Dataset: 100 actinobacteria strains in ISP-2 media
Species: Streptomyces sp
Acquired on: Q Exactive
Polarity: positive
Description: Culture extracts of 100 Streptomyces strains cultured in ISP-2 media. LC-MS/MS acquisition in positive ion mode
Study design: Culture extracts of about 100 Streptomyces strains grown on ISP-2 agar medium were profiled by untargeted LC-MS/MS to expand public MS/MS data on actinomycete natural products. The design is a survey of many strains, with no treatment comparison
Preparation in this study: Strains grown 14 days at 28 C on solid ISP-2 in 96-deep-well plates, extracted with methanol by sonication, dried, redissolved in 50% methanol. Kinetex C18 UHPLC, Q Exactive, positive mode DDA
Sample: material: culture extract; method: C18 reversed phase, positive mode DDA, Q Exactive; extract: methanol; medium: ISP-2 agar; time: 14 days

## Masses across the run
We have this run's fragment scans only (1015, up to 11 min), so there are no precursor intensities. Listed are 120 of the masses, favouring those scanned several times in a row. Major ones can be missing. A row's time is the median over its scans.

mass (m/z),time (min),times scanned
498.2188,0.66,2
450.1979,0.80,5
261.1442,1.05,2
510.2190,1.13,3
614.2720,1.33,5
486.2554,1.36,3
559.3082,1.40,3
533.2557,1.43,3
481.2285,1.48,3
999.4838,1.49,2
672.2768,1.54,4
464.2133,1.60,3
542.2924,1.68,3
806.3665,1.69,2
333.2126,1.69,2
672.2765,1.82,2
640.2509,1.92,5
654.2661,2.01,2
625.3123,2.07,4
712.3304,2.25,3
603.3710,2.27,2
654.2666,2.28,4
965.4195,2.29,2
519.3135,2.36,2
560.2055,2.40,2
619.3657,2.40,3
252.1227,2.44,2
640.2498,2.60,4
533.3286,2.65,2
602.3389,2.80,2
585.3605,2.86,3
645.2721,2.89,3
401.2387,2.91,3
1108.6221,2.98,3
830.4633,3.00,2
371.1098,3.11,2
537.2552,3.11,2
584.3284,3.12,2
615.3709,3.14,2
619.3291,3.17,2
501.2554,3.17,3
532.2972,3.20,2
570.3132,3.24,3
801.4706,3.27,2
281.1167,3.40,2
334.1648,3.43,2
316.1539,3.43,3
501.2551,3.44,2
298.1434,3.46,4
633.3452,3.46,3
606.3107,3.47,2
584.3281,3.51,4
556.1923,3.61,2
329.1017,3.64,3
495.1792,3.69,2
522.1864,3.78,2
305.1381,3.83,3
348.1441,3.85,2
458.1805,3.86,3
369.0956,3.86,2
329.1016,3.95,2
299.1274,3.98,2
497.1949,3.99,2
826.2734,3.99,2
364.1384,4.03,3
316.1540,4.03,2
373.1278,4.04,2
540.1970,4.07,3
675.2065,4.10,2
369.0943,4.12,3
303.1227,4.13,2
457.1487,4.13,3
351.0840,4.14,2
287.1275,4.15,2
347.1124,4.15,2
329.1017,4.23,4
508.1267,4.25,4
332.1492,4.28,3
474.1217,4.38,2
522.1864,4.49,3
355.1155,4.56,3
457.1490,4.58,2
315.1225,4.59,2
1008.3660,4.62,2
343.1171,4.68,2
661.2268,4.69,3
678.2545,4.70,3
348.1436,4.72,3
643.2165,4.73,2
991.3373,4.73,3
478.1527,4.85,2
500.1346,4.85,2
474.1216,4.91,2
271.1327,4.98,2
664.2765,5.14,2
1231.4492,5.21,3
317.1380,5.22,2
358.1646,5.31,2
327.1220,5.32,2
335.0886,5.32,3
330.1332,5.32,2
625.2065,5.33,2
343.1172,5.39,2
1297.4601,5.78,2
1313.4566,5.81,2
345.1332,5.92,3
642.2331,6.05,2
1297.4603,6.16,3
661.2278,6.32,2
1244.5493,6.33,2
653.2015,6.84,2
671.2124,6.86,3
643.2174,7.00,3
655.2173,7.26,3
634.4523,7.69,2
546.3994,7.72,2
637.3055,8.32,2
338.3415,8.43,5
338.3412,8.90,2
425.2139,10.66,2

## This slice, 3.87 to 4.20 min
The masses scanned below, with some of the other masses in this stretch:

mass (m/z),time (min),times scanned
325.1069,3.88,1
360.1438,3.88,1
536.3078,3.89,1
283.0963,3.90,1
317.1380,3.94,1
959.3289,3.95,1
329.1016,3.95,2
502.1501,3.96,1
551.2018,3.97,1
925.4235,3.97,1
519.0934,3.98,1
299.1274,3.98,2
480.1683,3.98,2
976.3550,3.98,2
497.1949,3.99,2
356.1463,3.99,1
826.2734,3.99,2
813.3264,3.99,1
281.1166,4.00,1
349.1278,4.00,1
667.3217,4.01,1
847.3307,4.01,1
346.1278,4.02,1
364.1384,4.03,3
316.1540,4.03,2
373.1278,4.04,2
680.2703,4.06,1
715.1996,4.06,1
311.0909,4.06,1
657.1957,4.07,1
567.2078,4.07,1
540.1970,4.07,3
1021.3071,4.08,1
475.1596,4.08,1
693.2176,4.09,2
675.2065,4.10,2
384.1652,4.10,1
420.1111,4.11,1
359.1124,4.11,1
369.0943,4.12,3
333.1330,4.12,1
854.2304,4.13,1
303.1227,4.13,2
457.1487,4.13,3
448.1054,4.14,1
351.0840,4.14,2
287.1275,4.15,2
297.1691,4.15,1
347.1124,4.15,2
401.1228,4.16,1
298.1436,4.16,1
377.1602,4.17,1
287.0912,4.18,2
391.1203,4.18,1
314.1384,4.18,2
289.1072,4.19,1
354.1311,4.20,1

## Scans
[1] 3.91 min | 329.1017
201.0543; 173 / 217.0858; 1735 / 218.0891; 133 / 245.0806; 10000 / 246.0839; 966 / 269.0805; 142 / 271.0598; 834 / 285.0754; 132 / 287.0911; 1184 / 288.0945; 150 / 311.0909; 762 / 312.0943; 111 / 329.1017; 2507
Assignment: Composition C18H17O6+; not identified further. Possibly formed in the source.

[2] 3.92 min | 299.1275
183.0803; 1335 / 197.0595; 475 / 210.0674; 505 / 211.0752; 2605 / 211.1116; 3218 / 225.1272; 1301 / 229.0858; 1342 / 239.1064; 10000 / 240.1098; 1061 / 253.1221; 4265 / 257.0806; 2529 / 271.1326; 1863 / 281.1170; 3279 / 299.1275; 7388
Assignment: Composition C18H19O4+; not identified further.

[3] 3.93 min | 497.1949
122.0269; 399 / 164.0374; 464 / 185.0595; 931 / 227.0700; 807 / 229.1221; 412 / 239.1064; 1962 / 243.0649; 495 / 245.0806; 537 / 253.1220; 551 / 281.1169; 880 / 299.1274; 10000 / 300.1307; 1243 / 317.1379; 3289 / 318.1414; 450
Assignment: C23H33N2O8S+; most likely C23H29NO8S as [M+NH4]+. No structure assigned.

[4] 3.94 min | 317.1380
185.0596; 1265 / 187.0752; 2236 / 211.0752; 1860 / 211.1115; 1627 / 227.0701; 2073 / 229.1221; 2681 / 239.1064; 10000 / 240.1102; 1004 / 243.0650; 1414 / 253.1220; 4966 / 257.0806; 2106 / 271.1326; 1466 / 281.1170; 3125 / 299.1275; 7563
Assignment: Composition C18H21O5+; not identified further.

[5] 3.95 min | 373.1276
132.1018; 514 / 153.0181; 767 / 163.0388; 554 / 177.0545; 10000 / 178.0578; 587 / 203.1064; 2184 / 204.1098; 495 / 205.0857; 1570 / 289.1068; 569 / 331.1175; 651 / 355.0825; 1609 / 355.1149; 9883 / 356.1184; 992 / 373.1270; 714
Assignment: C20H21O7+; most likely C20H20O7 as [M+H]+. No structure assigned.

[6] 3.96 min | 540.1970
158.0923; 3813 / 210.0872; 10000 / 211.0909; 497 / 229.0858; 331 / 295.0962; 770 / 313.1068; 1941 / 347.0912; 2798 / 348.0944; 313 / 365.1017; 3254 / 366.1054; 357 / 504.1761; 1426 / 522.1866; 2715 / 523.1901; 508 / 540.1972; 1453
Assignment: Precursor loses H2O to 522.1866, 2 H2O to 504.1761. C27H30N3O9+; most likely C27H29N3O9 as [M+H]+. No structure assigned.

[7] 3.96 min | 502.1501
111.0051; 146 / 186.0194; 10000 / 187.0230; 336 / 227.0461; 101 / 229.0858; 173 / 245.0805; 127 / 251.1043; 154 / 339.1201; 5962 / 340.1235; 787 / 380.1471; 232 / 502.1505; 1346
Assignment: Appears at about the same time as scan 3, and together they fit one molecule, C23H29NO8S, as [M+NH4]+ there and [M+Na]+ here. So this ion is probably C23H29NNaO8S+.

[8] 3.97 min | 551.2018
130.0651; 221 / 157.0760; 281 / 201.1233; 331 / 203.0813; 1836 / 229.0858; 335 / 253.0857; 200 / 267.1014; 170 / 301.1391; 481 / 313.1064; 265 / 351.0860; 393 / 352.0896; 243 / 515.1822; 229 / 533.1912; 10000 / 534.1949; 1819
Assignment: Precursor loses H2O to 533.1912. Best ion formula, uncertain: C29H31N2O9+.

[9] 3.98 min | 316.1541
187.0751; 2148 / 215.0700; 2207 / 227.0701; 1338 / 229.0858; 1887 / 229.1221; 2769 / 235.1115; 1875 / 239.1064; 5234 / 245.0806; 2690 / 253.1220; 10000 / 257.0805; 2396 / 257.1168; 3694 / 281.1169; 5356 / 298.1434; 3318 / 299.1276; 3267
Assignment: Composition C18H22NO4+; not identified further.

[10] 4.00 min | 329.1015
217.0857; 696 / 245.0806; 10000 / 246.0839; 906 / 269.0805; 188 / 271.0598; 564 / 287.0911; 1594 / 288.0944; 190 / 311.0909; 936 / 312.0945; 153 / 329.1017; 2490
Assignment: Composition C18H17O6+; not identified further.

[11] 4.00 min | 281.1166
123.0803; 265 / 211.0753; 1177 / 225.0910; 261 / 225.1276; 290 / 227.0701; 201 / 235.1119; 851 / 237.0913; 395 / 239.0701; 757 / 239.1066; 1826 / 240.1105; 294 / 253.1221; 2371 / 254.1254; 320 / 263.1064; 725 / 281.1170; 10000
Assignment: Composition C18H17O3+; not identified further.

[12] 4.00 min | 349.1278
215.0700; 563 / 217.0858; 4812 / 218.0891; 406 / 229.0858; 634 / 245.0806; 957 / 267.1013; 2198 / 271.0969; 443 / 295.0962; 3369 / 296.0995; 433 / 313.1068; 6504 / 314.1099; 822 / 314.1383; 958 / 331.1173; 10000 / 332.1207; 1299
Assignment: Composition C18H21O7+; not identified further.

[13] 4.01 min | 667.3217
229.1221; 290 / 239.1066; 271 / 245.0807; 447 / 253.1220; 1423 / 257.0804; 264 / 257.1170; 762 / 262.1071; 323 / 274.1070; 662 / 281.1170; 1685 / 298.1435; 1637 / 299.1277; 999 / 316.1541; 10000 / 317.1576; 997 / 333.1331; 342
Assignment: Best ion formula, uncertain: C36H47N2O10+. This ion alone may not settle the call.

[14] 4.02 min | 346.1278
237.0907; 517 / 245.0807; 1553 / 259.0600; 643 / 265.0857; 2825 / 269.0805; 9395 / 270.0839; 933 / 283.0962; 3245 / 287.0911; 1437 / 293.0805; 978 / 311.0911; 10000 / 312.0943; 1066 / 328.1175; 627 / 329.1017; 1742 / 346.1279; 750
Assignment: Composition C18H20NO6+; not identified further.

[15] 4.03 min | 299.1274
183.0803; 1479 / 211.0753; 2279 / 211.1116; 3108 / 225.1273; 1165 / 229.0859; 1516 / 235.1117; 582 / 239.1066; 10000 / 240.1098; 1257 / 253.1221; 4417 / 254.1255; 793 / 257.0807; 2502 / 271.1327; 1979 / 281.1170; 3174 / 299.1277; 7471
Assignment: Composition C18H19O4+; not identified further.

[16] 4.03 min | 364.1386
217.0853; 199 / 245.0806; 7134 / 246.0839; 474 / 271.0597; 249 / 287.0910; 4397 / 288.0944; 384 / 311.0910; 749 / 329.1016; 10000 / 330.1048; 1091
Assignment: Composition C18H22NO7+; not identified further.

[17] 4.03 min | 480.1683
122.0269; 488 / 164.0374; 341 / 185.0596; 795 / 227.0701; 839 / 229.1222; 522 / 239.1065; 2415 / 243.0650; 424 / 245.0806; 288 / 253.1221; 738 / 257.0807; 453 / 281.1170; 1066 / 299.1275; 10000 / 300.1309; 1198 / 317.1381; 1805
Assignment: Elutes with scan 3, and the two masses fit one molecule, C23H29NO8S, as [M+NH4]+ there and [M+H]+ here. The ion is then C23H30NO8S+.

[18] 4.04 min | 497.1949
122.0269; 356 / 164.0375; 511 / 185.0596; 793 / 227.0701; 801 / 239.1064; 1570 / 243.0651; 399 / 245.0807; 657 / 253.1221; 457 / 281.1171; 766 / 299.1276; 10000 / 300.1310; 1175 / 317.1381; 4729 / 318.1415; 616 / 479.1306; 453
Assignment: C23H33N2O8S+; most likely C23H29NO8S as [M+NH4]+. No structure assigned.

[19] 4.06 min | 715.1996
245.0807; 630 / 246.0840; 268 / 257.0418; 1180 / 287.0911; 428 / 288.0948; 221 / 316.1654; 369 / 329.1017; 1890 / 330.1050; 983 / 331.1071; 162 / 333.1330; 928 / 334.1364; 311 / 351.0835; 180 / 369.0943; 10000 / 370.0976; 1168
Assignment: Best ion formula, uncertain: C36H36NaO14+.

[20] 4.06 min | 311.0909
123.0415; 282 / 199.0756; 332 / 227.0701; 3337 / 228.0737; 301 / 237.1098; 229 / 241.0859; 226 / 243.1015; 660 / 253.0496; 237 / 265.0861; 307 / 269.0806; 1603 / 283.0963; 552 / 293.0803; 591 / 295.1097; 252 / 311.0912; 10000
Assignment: Composition C18H15O5+; not identified further.

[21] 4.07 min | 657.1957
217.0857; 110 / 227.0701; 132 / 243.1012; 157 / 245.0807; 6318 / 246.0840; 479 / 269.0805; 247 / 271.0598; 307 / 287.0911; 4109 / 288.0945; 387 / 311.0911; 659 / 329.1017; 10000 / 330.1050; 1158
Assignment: Best ion formula, uncertain: C36H33O12+.

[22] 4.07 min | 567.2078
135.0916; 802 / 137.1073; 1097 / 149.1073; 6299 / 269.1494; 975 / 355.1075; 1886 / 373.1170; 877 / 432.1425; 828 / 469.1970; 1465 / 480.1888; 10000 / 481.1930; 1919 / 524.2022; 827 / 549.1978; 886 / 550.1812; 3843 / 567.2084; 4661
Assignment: Precursor loses NH3 to 550.1812. C28H31N4O9+; most likely C28H30N4O9 as [M+H]+. No structure assigned.

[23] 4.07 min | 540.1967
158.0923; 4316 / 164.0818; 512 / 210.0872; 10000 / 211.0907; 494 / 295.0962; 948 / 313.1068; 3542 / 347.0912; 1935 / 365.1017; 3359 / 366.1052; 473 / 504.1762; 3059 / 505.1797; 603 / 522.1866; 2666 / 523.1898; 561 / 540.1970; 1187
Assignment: Precursor loses H2O to 522.1866, 2 H2O to 504.1762. C27H30N3O9+; most likely C27H29N3O9 as [M+H]+. No structure assigned.

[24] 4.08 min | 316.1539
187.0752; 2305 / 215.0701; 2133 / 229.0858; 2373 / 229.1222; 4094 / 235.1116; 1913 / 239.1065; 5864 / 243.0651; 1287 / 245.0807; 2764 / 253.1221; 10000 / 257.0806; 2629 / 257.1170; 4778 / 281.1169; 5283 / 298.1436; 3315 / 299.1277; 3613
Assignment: Composition C18H22NO4+; not identified further.

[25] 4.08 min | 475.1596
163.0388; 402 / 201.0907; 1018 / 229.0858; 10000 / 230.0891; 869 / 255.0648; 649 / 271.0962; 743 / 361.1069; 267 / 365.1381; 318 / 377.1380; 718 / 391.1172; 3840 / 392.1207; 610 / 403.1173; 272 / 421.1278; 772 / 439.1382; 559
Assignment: Best ion formula, uncertain: C24H27O10+.

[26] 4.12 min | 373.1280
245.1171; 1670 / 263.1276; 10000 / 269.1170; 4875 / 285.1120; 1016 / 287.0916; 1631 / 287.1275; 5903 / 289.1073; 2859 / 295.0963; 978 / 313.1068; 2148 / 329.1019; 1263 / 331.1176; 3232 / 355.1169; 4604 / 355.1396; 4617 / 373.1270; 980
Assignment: Precursor loses H2O to 355.1169, C2H2O to 331.1176, C2H4O2 to 313.1068, C3H2O3 to 287.1275. Best ion formula, uncertain: C20H21O7+.

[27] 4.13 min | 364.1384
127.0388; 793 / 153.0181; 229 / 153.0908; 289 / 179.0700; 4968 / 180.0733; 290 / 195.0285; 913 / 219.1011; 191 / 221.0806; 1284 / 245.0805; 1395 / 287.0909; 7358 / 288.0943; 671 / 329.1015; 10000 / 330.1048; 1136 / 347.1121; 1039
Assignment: C18H22NO7+; most likely C18H18O7 as [M+NH4]+. No structure assigned.

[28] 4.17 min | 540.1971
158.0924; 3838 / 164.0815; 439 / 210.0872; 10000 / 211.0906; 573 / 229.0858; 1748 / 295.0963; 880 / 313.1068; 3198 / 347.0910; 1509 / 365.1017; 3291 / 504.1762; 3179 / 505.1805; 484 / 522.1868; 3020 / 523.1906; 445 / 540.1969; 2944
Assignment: Precursor loses H2O to 522.1868, 2 H2O to 504.1762. C27H30N3O9+; most likely C27H29N3O9 as [M+H]+. No structure assigned.

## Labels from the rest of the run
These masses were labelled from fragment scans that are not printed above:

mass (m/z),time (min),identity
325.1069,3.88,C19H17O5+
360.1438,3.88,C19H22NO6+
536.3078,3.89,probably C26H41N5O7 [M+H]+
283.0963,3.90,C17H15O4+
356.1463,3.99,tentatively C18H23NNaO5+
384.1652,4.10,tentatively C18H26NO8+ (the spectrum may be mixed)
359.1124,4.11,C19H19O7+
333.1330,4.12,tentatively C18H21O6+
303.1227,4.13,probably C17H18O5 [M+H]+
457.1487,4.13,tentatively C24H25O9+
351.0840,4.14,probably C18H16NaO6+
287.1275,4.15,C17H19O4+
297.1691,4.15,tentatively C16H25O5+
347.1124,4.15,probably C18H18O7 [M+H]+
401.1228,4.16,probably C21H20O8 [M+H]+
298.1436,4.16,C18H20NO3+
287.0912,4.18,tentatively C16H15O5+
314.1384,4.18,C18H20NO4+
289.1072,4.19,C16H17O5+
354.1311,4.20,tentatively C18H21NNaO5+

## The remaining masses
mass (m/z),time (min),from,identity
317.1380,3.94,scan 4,C18H21O5+
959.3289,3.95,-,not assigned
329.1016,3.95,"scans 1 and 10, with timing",probably [M+H-H2O]+ of the molecule that gives 364.1384 (C18H18O7)
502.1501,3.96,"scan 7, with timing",probably [M+Na]+ of the molecule that gives 497.1949 (C23H29NO8S)
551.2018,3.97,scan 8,tentatively C29H31N2O9+
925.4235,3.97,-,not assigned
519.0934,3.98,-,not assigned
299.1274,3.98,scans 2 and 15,C18H19O4+
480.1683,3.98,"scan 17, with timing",probably [M+H]+ of the molecule that gives 497.1949 (C23H29NO8S)
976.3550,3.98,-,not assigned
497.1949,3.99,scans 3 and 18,probably C23H29NO8S [M+NH4]+
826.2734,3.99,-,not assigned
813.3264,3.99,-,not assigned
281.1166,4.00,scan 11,C18H17O3+
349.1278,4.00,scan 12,C18H21O7+
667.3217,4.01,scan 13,tentatively C36H47N2O10+
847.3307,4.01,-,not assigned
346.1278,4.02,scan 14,C18H20NO6+
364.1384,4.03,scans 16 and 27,probably C18H18O7 [M+NH4]+
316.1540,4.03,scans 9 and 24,C18H22NO4+
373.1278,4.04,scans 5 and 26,probably C20H20O7 [M+H]+
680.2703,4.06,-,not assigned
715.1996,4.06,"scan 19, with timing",probably [2M+Na]+ of the molecule that gives 364.1384 (C18H18O7)
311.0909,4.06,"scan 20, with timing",probably [M+H-2H2O]+ of the molecule that gives 364.1384 (C18H18O7)
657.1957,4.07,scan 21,tentatively C36H33O12+
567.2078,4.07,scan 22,probably C28H30N4O9 [M+H]+
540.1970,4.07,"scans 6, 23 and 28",probably C27H29N3O9 [M+H]+
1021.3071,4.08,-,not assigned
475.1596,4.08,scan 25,tentatively C24H27O10+
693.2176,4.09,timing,probably [2M+H]+ of the molecule that gives 364.1384 (C18H18O7)
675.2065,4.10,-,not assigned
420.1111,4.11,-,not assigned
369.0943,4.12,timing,probably [M+Na]+ of the molecule that gives 347.1124 (C18H18O7)
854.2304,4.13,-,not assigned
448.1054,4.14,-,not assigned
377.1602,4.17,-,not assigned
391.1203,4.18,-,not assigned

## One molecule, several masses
- At 3.99 min, 3 masses probably come from one molecule, C23H29NO8S: 497.1949 [M+NH4]+, 480.1683 [M+H]+ and 502.1501 [M+Na]+.
- At 4.03 min, 5 masses probably come from one molecule, C18H18O7: 364.1384 [M+NH4]+, 329.1016 [M+H-H2O]+, 311.0909 [M+H-2H2O]+, 693.2176 [2M+H]+ and 715.1996 [2M+Na]+.
- At 4.15 min, 2 masses probably come from one molecule, C18H18O7: 347.1124 [M+H]+ and 369.0943 [M+Na]+.